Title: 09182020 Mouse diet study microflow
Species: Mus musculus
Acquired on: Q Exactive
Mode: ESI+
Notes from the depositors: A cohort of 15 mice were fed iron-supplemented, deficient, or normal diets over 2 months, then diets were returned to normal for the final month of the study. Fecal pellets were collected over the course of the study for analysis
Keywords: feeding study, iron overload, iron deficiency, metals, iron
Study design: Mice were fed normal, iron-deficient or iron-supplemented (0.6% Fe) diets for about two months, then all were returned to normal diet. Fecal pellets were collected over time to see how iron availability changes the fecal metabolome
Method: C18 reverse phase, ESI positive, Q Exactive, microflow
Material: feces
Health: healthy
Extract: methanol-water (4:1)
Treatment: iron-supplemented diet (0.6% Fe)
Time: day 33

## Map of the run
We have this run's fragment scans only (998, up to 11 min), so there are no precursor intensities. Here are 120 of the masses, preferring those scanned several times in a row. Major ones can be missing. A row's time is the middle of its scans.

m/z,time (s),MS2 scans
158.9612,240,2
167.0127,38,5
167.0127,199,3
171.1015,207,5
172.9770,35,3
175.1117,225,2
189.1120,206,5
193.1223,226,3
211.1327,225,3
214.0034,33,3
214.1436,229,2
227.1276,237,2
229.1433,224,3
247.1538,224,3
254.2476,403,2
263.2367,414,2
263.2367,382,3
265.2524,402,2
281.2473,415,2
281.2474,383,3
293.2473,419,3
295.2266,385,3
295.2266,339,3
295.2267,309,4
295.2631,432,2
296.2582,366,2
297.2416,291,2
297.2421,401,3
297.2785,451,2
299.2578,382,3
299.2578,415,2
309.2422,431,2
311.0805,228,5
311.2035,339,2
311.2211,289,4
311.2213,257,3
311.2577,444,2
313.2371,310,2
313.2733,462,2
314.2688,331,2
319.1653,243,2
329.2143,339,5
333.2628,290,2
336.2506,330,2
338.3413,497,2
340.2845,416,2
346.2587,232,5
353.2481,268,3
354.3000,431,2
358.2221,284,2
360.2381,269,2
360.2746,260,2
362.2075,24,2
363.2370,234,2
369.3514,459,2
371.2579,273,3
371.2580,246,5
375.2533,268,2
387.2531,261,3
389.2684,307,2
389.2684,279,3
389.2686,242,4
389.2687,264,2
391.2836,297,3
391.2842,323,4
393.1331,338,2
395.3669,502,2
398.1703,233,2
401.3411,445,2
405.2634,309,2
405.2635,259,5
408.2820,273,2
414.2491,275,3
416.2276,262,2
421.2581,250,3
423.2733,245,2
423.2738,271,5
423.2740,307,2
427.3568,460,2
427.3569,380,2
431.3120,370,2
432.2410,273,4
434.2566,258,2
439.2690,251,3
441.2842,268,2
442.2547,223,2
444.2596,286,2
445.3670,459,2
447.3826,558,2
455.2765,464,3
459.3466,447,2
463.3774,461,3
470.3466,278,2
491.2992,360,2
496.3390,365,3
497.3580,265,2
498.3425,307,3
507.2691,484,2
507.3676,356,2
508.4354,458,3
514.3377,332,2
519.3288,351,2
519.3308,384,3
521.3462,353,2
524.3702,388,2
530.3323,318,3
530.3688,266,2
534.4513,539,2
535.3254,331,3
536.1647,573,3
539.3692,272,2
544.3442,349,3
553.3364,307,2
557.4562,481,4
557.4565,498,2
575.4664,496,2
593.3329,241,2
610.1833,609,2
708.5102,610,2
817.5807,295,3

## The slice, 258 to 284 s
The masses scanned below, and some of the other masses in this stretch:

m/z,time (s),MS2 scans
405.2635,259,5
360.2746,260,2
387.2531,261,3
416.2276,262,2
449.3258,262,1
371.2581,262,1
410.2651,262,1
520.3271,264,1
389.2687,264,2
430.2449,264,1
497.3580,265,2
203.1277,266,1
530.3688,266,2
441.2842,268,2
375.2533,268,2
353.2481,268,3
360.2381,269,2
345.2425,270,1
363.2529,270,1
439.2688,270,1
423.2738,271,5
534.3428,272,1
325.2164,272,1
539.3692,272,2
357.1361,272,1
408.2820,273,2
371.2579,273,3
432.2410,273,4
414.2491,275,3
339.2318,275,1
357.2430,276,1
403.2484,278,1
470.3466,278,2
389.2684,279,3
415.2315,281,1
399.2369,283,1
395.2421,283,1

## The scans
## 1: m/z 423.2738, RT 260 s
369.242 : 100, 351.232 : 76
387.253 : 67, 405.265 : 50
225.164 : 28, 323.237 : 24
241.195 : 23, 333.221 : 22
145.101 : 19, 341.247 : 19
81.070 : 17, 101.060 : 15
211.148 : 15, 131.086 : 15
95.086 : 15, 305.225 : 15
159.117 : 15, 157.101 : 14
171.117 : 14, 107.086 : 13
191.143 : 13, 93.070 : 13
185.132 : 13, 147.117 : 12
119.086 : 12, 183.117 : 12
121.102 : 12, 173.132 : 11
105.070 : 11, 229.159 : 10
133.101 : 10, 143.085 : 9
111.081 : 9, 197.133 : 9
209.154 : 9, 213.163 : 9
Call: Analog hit: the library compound | CC(CCC(=O)O)C1CCC2C3C(=O)C(O)C4CC(O)CCC4(C)C3CCC12C | [M+H]+ | delta +15.9949 | +O. That gives C24H38O6 ([M+H]+). Treat the relationship as a lead only.
Fragment ions:
  405.265 C24H37O5+
  387.253 C24H35O4+
  369.242 C24H33O3+
  351.232 C24H31O2+
  341.247 C23H33O2+
  333.221 C24H29O+
  323.237 C23H31O+
  229.159 C16H21O+
  225.164 C17H21+
  211.148 C16H19+
  197.133 C15H17+
  185.132 C14H17+
  183.117 C14H15+
  173.132 C13H17+
  171.117 C13H15+
  159.117 C12H15+
  157.101 C12H13+
  145.101 C11H13+
  143.085 C11H11+
  131.086 C10H11+
  119.086 C9H11+
  111.081 C7H11O+
  107.086 C8H11+
  105.070 C8H9+
  95.086 C7H11+
  93.070 C7H9+
  81.070 C6H9+

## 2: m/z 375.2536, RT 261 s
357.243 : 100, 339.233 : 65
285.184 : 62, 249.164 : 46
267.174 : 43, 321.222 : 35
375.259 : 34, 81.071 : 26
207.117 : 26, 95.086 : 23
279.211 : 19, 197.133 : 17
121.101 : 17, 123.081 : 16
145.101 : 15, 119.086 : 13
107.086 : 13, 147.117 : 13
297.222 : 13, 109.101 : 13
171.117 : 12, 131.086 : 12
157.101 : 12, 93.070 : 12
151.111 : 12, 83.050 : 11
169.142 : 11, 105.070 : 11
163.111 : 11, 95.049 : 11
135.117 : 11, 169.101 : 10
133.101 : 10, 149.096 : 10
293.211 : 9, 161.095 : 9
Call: Composition C23H35O4+; not identified further. (p = 0.96).
Fragment ions:
  357.243 C23H33O3+
  339.233 C23H31O2+
  321.222 C23H29O+
  297.222 C21H29O+
  293.211 C18H29O3+
  279.211 C21H27+
  197.133 C15H17+
  171.117 C13H15+
  169.101 C13H13+
  161.095 C11H13O+
  157.101 C12H13+
  151.111 C10H15O+
  149.096 C10H13O+
  145.101 C11H13+
  131.086 C10H11+
  123.081 C8H11O+
  119.086 C9H11+
  109.101 C8H13+
  107.086 C8H11+
  105.070 C8H9+
  95.086 C7H11+
  95.049 C6H7O+
  93.070 C7H9+
  83.050 C5H7O+
  81.071 C6H9+

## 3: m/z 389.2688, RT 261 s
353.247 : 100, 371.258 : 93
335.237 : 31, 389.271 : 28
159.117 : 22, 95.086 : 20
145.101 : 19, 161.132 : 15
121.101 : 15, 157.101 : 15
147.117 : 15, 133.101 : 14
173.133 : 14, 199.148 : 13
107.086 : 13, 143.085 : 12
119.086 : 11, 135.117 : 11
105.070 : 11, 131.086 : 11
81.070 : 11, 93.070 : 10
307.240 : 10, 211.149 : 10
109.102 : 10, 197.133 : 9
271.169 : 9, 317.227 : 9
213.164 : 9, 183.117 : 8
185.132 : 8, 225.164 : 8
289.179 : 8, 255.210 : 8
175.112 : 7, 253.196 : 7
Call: C24H37O4+; most likely C24H40O6 as [M+H-2H2O]+. No structure assigned. (p = 0.83). Class: Steroids and steroid derivatives.
Candidates, with the chance of each:
  3beta,7alpha,12alpha-Trihydroxychol-5-en-24-oic Acid, CC(CCC(=O)O)C1CCC2C3C(O)C=C4CC(O)CCC4(C)C3CC(O)C12C as [M+H-H2O]+: 0.11
  CC(CCC(=O)O)C1CCC2C3C(O)C(O)C4CC(O)CCC4(C)C3CC(O)C12C as [M+H-2H2O]+: 0.05
  CC(CCC(=O)O)C1CCC2C3C(=O)C(O)C4CC(O)CCC4(C)C3CCC12C as [M+H-H2O]+: 0.04
  something else: 0.80
Fragment ions:
  389.271 C24H37O4+ precursor
  371.258 C24H35O3+
  353.247 C24H33O2+
  335.237 C24H31O+
  317.227 C24H29+
  271.169 C18H23O2+
  255.210 C19H27+
  253.196 C19H25+
  225.164 C17H21+
  213.164 C16H21+
  211.149 C16H19+
  199.148 C15H19+
  197.133 C15H17+
  185.132 C14H17+
  183.117 C14H15+
  175.112 C12H15O+
  173.133 C13H17+
  161.132 C12H17+
  159.117 C12H15+
  157.101 C12H13+
  145.101 C11H13+
  143.085 C11H11+
  131.086 C10H11+
  119.086 C9H11+
  109.102 C8H13+
  107.086 C8H11+
  105.070 C8H9+
  95.086 C7H11+
  93.070 C7H9+
  81.070 C6H9+

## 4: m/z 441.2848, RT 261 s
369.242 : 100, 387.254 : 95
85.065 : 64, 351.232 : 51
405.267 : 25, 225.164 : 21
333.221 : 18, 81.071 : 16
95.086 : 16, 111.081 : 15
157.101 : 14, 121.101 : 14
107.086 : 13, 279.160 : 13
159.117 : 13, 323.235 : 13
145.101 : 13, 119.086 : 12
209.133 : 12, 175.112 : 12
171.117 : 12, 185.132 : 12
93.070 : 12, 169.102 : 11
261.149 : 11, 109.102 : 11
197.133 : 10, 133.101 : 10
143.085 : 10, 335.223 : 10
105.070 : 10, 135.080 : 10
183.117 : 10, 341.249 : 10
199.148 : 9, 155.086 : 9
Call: C24H41O7+; most likely C24H40O7 as [M+H]+. No structure assigned. (p = 0.96). Class: Steroids and steroid derivatives.
Candidates for C24H40O7 [M+H]+, with the chance of each:
  CC(CCC(=O)O)C1CCC2C3C(O)CC4CC(O)CC(O)(O)C4(C)C3CC(O)C12C: 0.05
  CC(CCC(=O)O)C1CCC2C3C(O)C(O)C4CC(O)C(O)CC4(C)C3CC(O)C12C (in silico): 0.05
  CC(CCC(=O)O)C1CCC2C3C(CC(O)C12C)C1(C)CCC(O)(O)CC1CC3(O)O: 0.04
  something else: 0.86
Fragment ions:
  387.254 C24H35O4+
  369.242 C24H33O3+
  351.232 C24H31O2+
  341.249 C23H33O2+
  335.223 C20H31O4+
  279.160 C16H23O4+
  225.164 C17H21+
  209.133 C16H17+
  199.148 C15H19+
  197.133 C15H17+
  185.132 C14H17+
  183.117 C14H15+
  175.112 C12H15O+
  171.117 C13H15+
  169.102 C13H13+
  159.117 C12H15+
  157.101 C12H13+
  155.086 C12H11+
  145.101 C11H13+
  143.085 C11H11+
  135.080 C9H11O+
  119.086 C9H11+
  111.081 C7H11O+
  109.102 C8H13+
  107.086 C8H11+
  105.070 C8H9+
  95.086 C7H11+
  93.070 C7H9+
  85.065 C5H9O+
  81.071 C6H9+

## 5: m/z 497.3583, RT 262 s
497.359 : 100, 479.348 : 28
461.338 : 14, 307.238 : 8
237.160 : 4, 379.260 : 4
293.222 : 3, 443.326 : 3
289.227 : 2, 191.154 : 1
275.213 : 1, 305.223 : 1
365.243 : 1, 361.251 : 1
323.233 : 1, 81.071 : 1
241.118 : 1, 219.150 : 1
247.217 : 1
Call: C27H49N2O6+; most likely C27H48N2O6 as [M+H]+. No structure assigned. (p = 0.70).
Fragment ions:
  497.359 C27H49N2O6+ precursor
  479.348 C27H47N2O5+
  461.338 C27H45N2O4+
  379.260 C21H35N2O4+
  307.238 C18H31N2O2+
  289.227 C18H29N2O+
  237.160 C13H21N2O2+

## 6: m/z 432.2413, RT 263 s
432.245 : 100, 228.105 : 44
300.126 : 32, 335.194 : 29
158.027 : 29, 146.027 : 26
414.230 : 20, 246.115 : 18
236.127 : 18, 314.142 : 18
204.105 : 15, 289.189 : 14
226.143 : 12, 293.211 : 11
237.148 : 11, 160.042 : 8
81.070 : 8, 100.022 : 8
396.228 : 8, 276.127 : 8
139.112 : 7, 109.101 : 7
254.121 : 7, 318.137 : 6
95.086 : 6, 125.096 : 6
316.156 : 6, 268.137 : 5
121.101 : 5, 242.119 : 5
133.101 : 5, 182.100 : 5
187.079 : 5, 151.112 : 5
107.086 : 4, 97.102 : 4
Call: C21H38NO6S+; most likely C21H37NO6S as [M+H]+. No structure assigned. A better scan would help confirm this. (p = 0.83).
Fragment ions:
  432.245 C21H38NO6S+ precursor
  414.230 C21H36NO5S+
  318.137 C14H24NO5S+
  314.142 C15H24NO4S+
  300.126 C14H22NO4S+
  293.211 C18H29O3+
  276.127 C12H22NO4S+
  268.137 C14H22NO2S+
  254.121 C13H20NO2S+
  246.115 C11H20NO3S+
  228.105 C11H18NO2S+
  204.105 C9H18NO2S+
  187.079 C9H15O2S+
  182.100 C10H16NS+
  160.042 C6H10NO2S+
  158.027 C6H8NO2S+
  151.112 C10H15O+
  146.027 C5H8NO2S+
  139.112 C9H15O+
  125.096 C8H13O+
  109.101 C8H13+
  107.086 C8H11+
  100.022 C4H6NS+
  97.102 C7H13+
  95.086 C7H11+
  81.070 C6H9+

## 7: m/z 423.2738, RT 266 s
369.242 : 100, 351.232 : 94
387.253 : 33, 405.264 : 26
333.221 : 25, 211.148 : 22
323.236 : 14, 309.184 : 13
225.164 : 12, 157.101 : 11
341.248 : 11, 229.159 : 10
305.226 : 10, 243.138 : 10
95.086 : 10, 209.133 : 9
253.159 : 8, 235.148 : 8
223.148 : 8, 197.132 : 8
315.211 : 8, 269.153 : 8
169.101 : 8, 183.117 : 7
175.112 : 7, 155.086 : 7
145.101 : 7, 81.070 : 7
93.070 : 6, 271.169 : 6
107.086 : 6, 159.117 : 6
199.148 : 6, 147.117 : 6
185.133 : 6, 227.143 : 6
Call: Comes out with scan 4, and together they fit one molecule, C24H40O7, as [M+H]+ there and [M+H-H2O]+ here. That would make the ion C24H39O6+.
Fragment ions:
  405.264 C24H37O5+
  387.253 C24H35O4+
  369.242 C24H33O3+
  351.232 C24H31O2+
  341.248 C23H33O2+
  333.221 C24H29O+
  229.159 C16H21O+
  223.148 C17H19+
  211.148 C16H19+
  209.133 C16H17+
  199.148 C15H19+
  197.132 C15H17+
  185.133 C14H17+
  183.117 C14H15+
  175.112 C12H15O+
  169.101 C13H13+
  159.117 C12H15+
  157.101 C12H13+
  155.086 C12H11+
  145.101 C11H13+
  107.086 C8H11+
  95.086 C7H11+
  93.070 C7H9+

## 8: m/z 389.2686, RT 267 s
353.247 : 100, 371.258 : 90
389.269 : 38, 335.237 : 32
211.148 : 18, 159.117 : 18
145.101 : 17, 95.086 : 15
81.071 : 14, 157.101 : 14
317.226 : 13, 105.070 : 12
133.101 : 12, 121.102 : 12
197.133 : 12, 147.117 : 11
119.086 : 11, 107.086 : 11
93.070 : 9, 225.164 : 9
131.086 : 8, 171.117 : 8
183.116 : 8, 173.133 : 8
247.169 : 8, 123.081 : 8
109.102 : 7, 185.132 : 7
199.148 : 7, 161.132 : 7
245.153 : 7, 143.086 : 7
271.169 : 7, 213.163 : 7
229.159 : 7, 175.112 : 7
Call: C24H37O4+; most likely C24H40O6 as [M+H-2H2O]+. No structure assigned. (p = 0.84). Class: Steroids and steroid derivatives.
Candidates, with the chance of each:
  3beta,7alpha,12alpha-Trihydroxychol-5-en-24-oic Acid, CC(CCC(=O)O)C1CCC2C3C(O)C=C4CC(O)CCC4(C)C3CC(O)C12C as [M+H-H2O]+: 0.11
  CC(CCC(=O)O)C1CCC2C3C(O)C(O)C4CC(O)CCC4(C)C3CC(O)C12C as [M+H-2H2O]+: 0.05
  CC(CCC(=O)O)C1CCC2C3C(=O)C(O)C4CC(O)CCC4(C)C3CCC12C as [M+H-H2O]+: 0.04
  something else: 0.80
Fragment ions:
  389.269 C24H37O4+ precursor
  371.258 C24H35O3+
  353.247 C24H33O2+
  335.237 C24H31O+
  271.169 C18H23O2+
  247.169 C16H23O2+
  245.153 C16H21O2+
  229.159 C16H21O+
  225.164 C17H21+
  211.148 C16H19+
  199.148 C15H19+
  197.133 C15H17+
  185.132 C14H17+
  183.116 C14H15+
  175.112 C12H15O+
  173.133 C13H17+
  171.117 C13H15+
  161.132 C12H17+
  159.117 C12H15+
  157.101 C12H13+
  145.101 C11H13+
  143.086 C11H11+
  131.086 C10H11+
  123.081 C8H11O+
  119.086 C9H11+
  109.102 C8H13+
  107.086 C8H11+
  105.070 C8H9+
  95.086 C7H11+
  93.070 C7H9+
  81.071 C6H9+

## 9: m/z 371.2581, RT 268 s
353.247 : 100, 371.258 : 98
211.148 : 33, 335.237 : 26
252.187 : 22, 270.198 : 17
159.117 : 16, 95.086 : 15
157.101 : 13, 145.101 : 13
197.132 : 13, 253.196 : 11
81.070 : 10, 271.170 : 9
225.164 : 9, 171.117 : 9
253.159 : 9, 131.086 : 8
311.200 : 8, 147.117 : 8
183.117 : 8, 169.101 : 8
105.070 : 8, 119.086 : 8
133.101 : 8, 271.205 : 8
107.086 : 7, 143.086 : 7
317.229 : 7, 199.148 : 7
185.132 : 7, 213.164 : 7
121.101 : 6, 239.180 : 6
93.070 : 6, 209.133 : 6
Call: Composition C24H35O3+; not identified further. (p = 0.99). Class: Steroids and steroid derivatives.
Fragment ions:
  371.258 C24H35O3+ precursor
  353.247 C24H33O2+
  335.237 C24H31O+
  311.200 C21H27O2+
  271.170 C18H23O2+
  270.198 C19H26O+•
  253.196 C19H25+
  253.159 C18H21O+
  252.187 C19H24+•
  239.180 C18H23+
  225.164 C17H21+
  213.164 C16H21+
  211.148 C16H19+
  209.133 C16H17+
  199.148 C15H19+
  197.132 C15H17+
  185.132 C14H17+
  183.117 C14H15+
  171.117 C13H15+
  169.101 C13H13+
  159.117 C12H15+
  157.101 C12H13+
  145.101 C11H13+
  143.086 C11H11+
  131.086 C10H11+
  119.086 C9H11+
  107.086 C8H11+
  105.070 C8H9+
  95.086 C7H11+
  93.070 C7H9+
  81.070 C6H9+

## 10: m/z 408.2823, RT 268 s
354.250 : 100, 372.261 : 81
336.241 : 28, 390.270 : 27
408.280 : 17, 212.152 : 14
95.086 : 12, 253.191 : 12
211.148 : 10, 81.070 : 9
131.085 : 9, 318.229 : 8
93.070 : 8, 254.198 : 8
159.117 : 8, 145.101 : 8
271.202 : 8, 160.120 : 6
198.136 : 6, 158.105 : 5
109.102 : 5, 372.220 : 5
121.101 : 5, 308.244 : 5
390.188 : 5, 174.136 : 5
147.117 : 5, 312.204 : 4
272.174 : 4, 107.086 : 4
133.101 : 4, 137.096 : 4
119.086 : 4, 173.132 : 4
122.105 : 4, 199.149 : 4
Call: Best ion formula, uncertain: C24H39O5+. What was isolated is the M+1 isotope of that ion.

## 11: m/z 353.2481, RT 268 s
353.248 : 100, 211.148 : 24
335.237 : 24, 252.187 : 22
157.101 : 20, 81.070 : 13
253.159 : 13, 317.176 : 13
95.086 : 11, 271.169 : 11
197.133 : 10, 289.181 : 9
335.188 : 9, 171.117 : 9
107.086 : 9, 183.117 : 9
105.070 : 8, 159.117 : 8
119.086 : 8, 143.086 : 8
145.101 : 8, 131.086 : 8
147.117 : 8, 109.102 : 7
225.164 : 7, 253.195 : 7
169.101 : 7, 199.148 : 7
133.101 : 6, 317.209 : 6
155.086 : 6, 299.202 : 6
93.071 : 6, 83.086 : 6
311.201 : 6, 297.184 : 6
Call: Best ion formula, uncertain: C24H33O2+. (p = 0.80). Class: Steroids and steroid derivatives. May be an in-source fragment.
Fragment ions:
  353.248 C24H33O2+ precursor
  335.237 C24H31O+
  311.201 C21H27O2+
  299.202 C20H27O2+
  271.169 C18H23O2+
  253.195 C19H25+
  253.159 C18H21O+
  252.187 C19H24+•
  225.164 C17H21+
  211.148 C16H19+
  199.148 C15H19+
  197.133 C15H17+
  183.117 C14H15+
  171.117 C13H15+
  169.101 C13H13+
  159.117 C12H15+
  157.101 C12H13+
  155.086 C12H11+
  145.101 C11H13+
  143.086 C11H11+
  131.086 C10H11+
  119.086 C9H11+
  109.102 C8H13+
  107.086 C8H11+
  105.070 C8H9+
  95.086 C7H11+
  93.071 C7H9+
  83.086 C6H11+
  81.070 C6H9+

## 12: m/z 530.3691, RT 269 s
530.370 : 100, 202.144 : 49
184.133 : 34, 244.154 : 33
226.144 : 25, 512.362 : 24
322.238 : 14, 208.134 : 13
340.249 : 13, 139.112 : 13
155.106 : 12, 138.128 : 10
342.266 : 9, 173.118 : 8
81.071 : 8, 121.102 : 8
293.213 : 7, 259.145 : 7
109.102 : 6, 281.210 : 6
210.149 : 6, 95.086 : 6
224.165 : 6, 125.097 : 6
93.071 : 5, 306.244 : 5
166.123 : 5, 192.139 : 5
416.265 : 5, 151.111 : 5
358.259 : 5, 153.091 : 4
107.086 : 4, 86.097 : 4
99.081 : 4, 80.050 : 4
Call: Best ion formula, uncertain: C28H52NO8+. (p = 0.69).
Fragment ions:
  530.370 C28H52NO8+ precursor
  416.265 C21H38NO7+
  358.259 C19H36NO5+
  340.249 C19H34NO4+
  322.238 C19H32NO3+
  306.244 C19H32NO2+
  244.154 C12H22NO4+
  226.144 C12H20NO3+
  224.165 C13H22NO2+
  210.149 C12H20NO2+
  208.134 C12H18NO2+
  202.144 C10H20NO3+
  192.139 C12H18NO+
  184.133 C10H18NO2+
  173.118 C9H17O3+
  166.123 C10H16NO+
  155.106 C9H15O2+
  153.091 C9H13O2+
  151.111 C10H15O+
  139.112 C9H15O+
  138.128 C9H16N+
  125.097 C8H13O+
  109.102 C8H13+
  107.086 C8H11+
  99.081 C6H11O+
  95.086 C7H11+
  93.071 C7H9+
  86.097 C5H12N+
  81.071 C6H9+
  80.050 C5H6N+

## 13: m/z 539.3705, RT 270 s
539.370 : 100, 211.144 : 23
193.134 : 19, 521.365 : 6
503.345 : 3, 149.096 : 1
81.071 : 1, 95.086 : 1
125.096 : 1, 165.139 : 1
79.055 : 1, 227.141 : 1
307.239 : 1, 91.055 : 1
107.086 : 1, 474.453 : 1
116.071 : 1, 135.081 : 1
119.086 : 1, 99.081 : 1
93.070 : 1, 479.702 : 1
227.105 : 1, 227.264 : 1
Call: Low-mass fragments fit 149.096 C10H13O+, 95.086 C7H11+, 81.071 C6H9+. No formula scored well. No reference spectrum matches.

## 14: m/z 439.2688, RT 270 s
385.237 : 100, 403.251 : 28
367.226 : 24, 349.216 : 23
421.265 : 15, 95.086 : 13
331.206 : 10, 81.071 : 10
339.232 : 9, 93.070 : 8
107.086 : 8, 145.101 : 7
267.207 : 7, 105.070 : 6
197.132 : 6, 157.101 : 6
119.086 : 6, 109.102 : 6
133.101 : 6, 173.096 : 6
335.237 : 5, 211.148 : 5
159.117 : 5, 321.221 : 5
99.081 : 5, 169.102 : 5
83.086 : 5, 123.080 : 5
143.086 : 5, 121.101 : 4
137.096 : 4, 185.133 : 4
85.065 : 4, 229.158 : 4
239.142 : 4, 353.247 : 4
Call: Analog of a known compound (CC(CCC(=O)O)C1CCC2C3C(=O)C(O)C4CC(O)CCC4(C)C3CCC12C); mass difference +31.9898, +O2. So [M+H]+ of C24H38O7. The link is tentative.
Fragment ions:
  385.237 C24H33O4+
  349.216 C24H29O2+
  339.232 C23H31O2+
  229.158 C16H21O+
  211.148 C16H19+
  197.132 C15H17+
  185.133 C14H17+
  169.102 C13H13+
  159.117 C12H15+
  157.101 C12H13+
  145.101 C11H13+
  143.086 C11H11+
  123.080 C8H11O+
  119.086 C9H11+
  109.102 C8H13+
  107.086 C8H11+
  105.070 C8H9+
  95.086 C7H11+
  93.070 C7H9+
  81.071 C6H9+

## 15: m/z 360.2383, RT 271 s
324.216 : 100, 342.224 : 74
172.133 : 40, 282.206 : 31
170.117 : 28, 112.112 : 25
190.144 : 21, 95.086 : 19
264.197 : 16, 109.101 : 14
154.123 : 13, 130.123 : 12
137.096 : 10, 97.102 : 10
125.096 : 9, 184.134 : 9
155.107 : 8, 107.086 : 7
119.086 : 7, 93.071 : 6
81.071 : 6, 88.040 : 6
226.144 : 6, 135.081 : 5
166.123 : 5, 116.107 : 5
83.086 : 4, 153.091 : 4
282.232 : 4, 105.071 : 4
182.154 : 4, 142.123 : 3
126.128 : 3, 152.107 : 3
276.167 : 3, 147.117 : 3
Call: C18H34NO6+; most likely C18H33NO6 as [M+H]+. No structure assigned.

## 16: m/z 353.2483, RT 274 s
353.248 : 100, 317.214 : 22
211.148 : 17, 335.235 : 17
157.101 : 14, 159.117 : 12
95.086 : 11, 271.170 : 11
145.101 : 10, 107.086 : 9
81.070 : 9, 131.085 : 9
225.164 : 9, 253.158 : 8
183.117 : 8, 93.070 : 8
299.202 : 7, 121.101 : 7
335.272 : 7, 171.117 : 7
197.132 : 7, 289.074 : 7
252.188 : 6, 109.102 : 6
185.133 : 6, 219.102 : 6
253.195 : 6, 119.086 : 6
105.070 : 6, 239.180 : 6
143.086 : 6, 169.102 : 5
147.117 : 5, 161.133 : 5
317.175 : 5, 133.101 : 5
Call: Composition C24H33O2+; not identified further. (p = 0.98). Class: Steroids and steroid derivatives. A better scan would help confirm this.
Fragment ions:
  353.248 C24H33O2+ precursor
  299.202 C20H27O2+
  271.170 C18H23O2+
  253.195 C19H25+
  252.188 C19H24+•
  239.180 C18H23+
  225.164 C17H21+
  211.148 C16H19+
  197.132 C15H17+
  185.133 C14H17+
  183.117 C14H15+
  171.117 C13H15+
  169.102 C13H13+
  161.133 C12H17+
  159.117 C12H15+
  157.101 C12H13+
  145.101 C11H13+
  143.086 C11H11+
  131.085 C10H11+
  119.086 C9H11+
  109.102 C8H13+
  107.086 C8H11+
  105.070 C8H9+
  95.086 C7H11+
  93.070 C7H9+
  81.070 C6H9+

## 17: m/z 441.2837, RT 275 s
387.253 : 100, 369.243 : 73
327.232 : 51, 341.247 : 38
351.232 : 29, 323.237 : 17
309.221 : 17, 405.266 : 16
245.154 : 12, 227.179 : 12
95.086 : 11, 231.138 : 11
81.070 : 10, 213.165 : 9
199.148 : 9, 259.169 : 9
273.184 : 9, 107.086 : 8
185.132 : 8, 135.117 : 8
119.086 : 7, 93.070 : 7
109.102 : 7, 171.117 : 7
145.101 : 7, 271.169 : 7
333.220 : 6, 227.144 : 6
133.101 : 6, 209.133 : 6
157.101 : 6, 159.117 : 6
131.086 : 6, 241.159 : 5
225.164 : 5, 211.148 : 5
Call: C24H41O7+; most likely C24H40O7 as [M+H]+. No structure assigned. (p = 0.82). Class: Steroids and steroid derivatives.
Candidates for C24H40O7 [M+H]+, with the chance of each:
  CC(CCC(=O)O)C1CCC2C3C(O)CC4CC(O)CC(O)(O)C4(C)C3CC(O)C12C: 0.24
  CC(CCC(=O)O)C1CCC2C3C(O)C(O)C4CC(O)(O)CCC4(C)C3CC(O)C12C: 0.06
  CC(CCC(=O)O)C1CCC2C3C(CC(O)(O)C12C)C1(C)CCC(O)CC1CC3(O)O: 0.04
  CC(CCC(=O)O)C1CCC2C3C(O)CC4CC(O)(O)CCC4(C)C3CC(O)(O)C12C: 0.03
  something else: 0.63
Fragment ions:
  387.253 C24H35O4+
  369.243 C24H33O3+
  351.232 C24H31O2+
  341.247 C23H33O2+
  327.232 C22H31O2+
  241.159 C17H21O+
  231.138 C15H19O2+
  227.179 C17H23+
  227.144 C16H19O+
  225.164 C17H21+
  213.165 C16H21+
  211.148 C16H19+
  209.133 C16H17+
  199.148 C15H19+
  185.132 C14H17+
  171.117 C13H15+
  159.117 C12H15+
  157.101 C12H13+
  145.101 C11H13+
  131.086 C10H11+
  119.086 C9H11+
  109.102 C8H13+
  107.086 C8H11+
  95.086 C7H11+
  93.070 C7H9+
  81.070 C6H9+

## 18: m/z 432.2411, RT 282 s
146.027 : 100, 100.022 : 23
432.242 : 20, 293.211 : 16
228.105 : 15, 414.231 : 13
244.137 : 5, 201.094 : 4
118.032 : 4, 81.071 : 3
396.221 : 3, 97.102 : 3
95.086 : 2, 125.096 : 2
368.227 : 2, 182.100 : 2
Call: C21H38NO6S+; most likely C21H37NO6S as [M+H]+. No structure assigned. A better scan would help confirm this. (p = 0.85).
Candidates for C21H37NO6S [M+H]+, with the chance of each:
  CCCCCC(O)C(C=CC(=O)CCCCCCCC(=O)O)SCC(N)C(=O)O (in silico): 0.10
  CCCCCC1OC1C(CC(=O)CCCCCCCC(=O)O)SCC(N)C(=O)O (in silico): 0.06
  something else: 0.84
Fragment ions:
  432.242 C21H38NO6S+ precursor
  414.231 C21H36NO5S+
  293.211 C18H29O3+
  244.137 C12H22NO2S+
  228.105 C11H18NO2S+
  201.094 C10H17O2S+
  146.027 C5H8NO2S+
  100.022 C4H6NS+

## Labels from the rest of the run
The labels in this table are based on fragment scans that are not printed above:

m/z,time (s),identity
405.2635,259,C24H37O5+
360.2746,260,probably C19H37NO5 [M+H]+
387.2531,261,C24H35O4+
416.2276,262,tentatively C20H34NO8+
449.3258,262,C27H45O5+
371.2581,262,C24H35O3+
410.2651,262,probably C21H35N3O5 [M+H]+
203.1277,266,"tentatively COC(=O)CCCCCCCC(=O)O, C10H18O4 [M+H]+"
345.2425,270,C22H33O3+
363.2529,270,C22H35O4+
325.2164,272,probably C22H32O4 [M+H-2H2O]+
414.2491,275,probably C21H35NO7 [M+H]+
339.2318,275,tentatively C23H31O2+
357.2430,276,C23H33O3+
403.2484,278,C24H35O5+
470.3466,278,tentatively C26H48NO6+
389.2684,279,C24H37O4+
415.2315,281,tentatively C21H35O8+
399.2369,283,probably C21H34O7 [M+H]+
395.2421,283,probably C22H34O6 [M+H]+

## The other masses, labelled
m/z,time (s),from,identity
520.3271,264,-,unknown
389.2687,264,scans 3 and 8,probably C24H40O6 [M+H-2H2O]+
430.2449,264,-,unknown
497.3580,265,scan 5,probably C27H48N2O6 [M+H]+
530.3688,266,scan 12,tentatively C28H52NO8+
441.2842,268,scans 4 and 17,probably C24H40O7 [M+H]+
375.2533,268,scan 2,C23H35O4+
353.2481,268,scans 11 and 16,tentatively C24H33O2+
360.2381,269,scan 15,probably C18H33NO6 [M+H]+
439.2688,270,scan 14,probably C24H38O7 [M+H]+
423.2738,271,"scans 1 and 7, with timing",probably [M+H-H2O]+ of the molecule that gives 441.2842 (C24H40O7)
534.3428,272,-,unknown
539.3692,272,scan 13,unknown
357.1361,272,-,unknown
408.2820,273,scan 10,perhaps an isotope peak of C24H39O5+
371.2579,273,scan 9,C24H35O3+
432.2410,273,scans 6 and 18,probably C21H37NO6S [M+H]+

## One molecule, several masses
- At 268 s, 2 masses probably come from one molecule, C24H40O7: 441.2842 [M+H]+ and 423.2738 [M+H-H2O]+.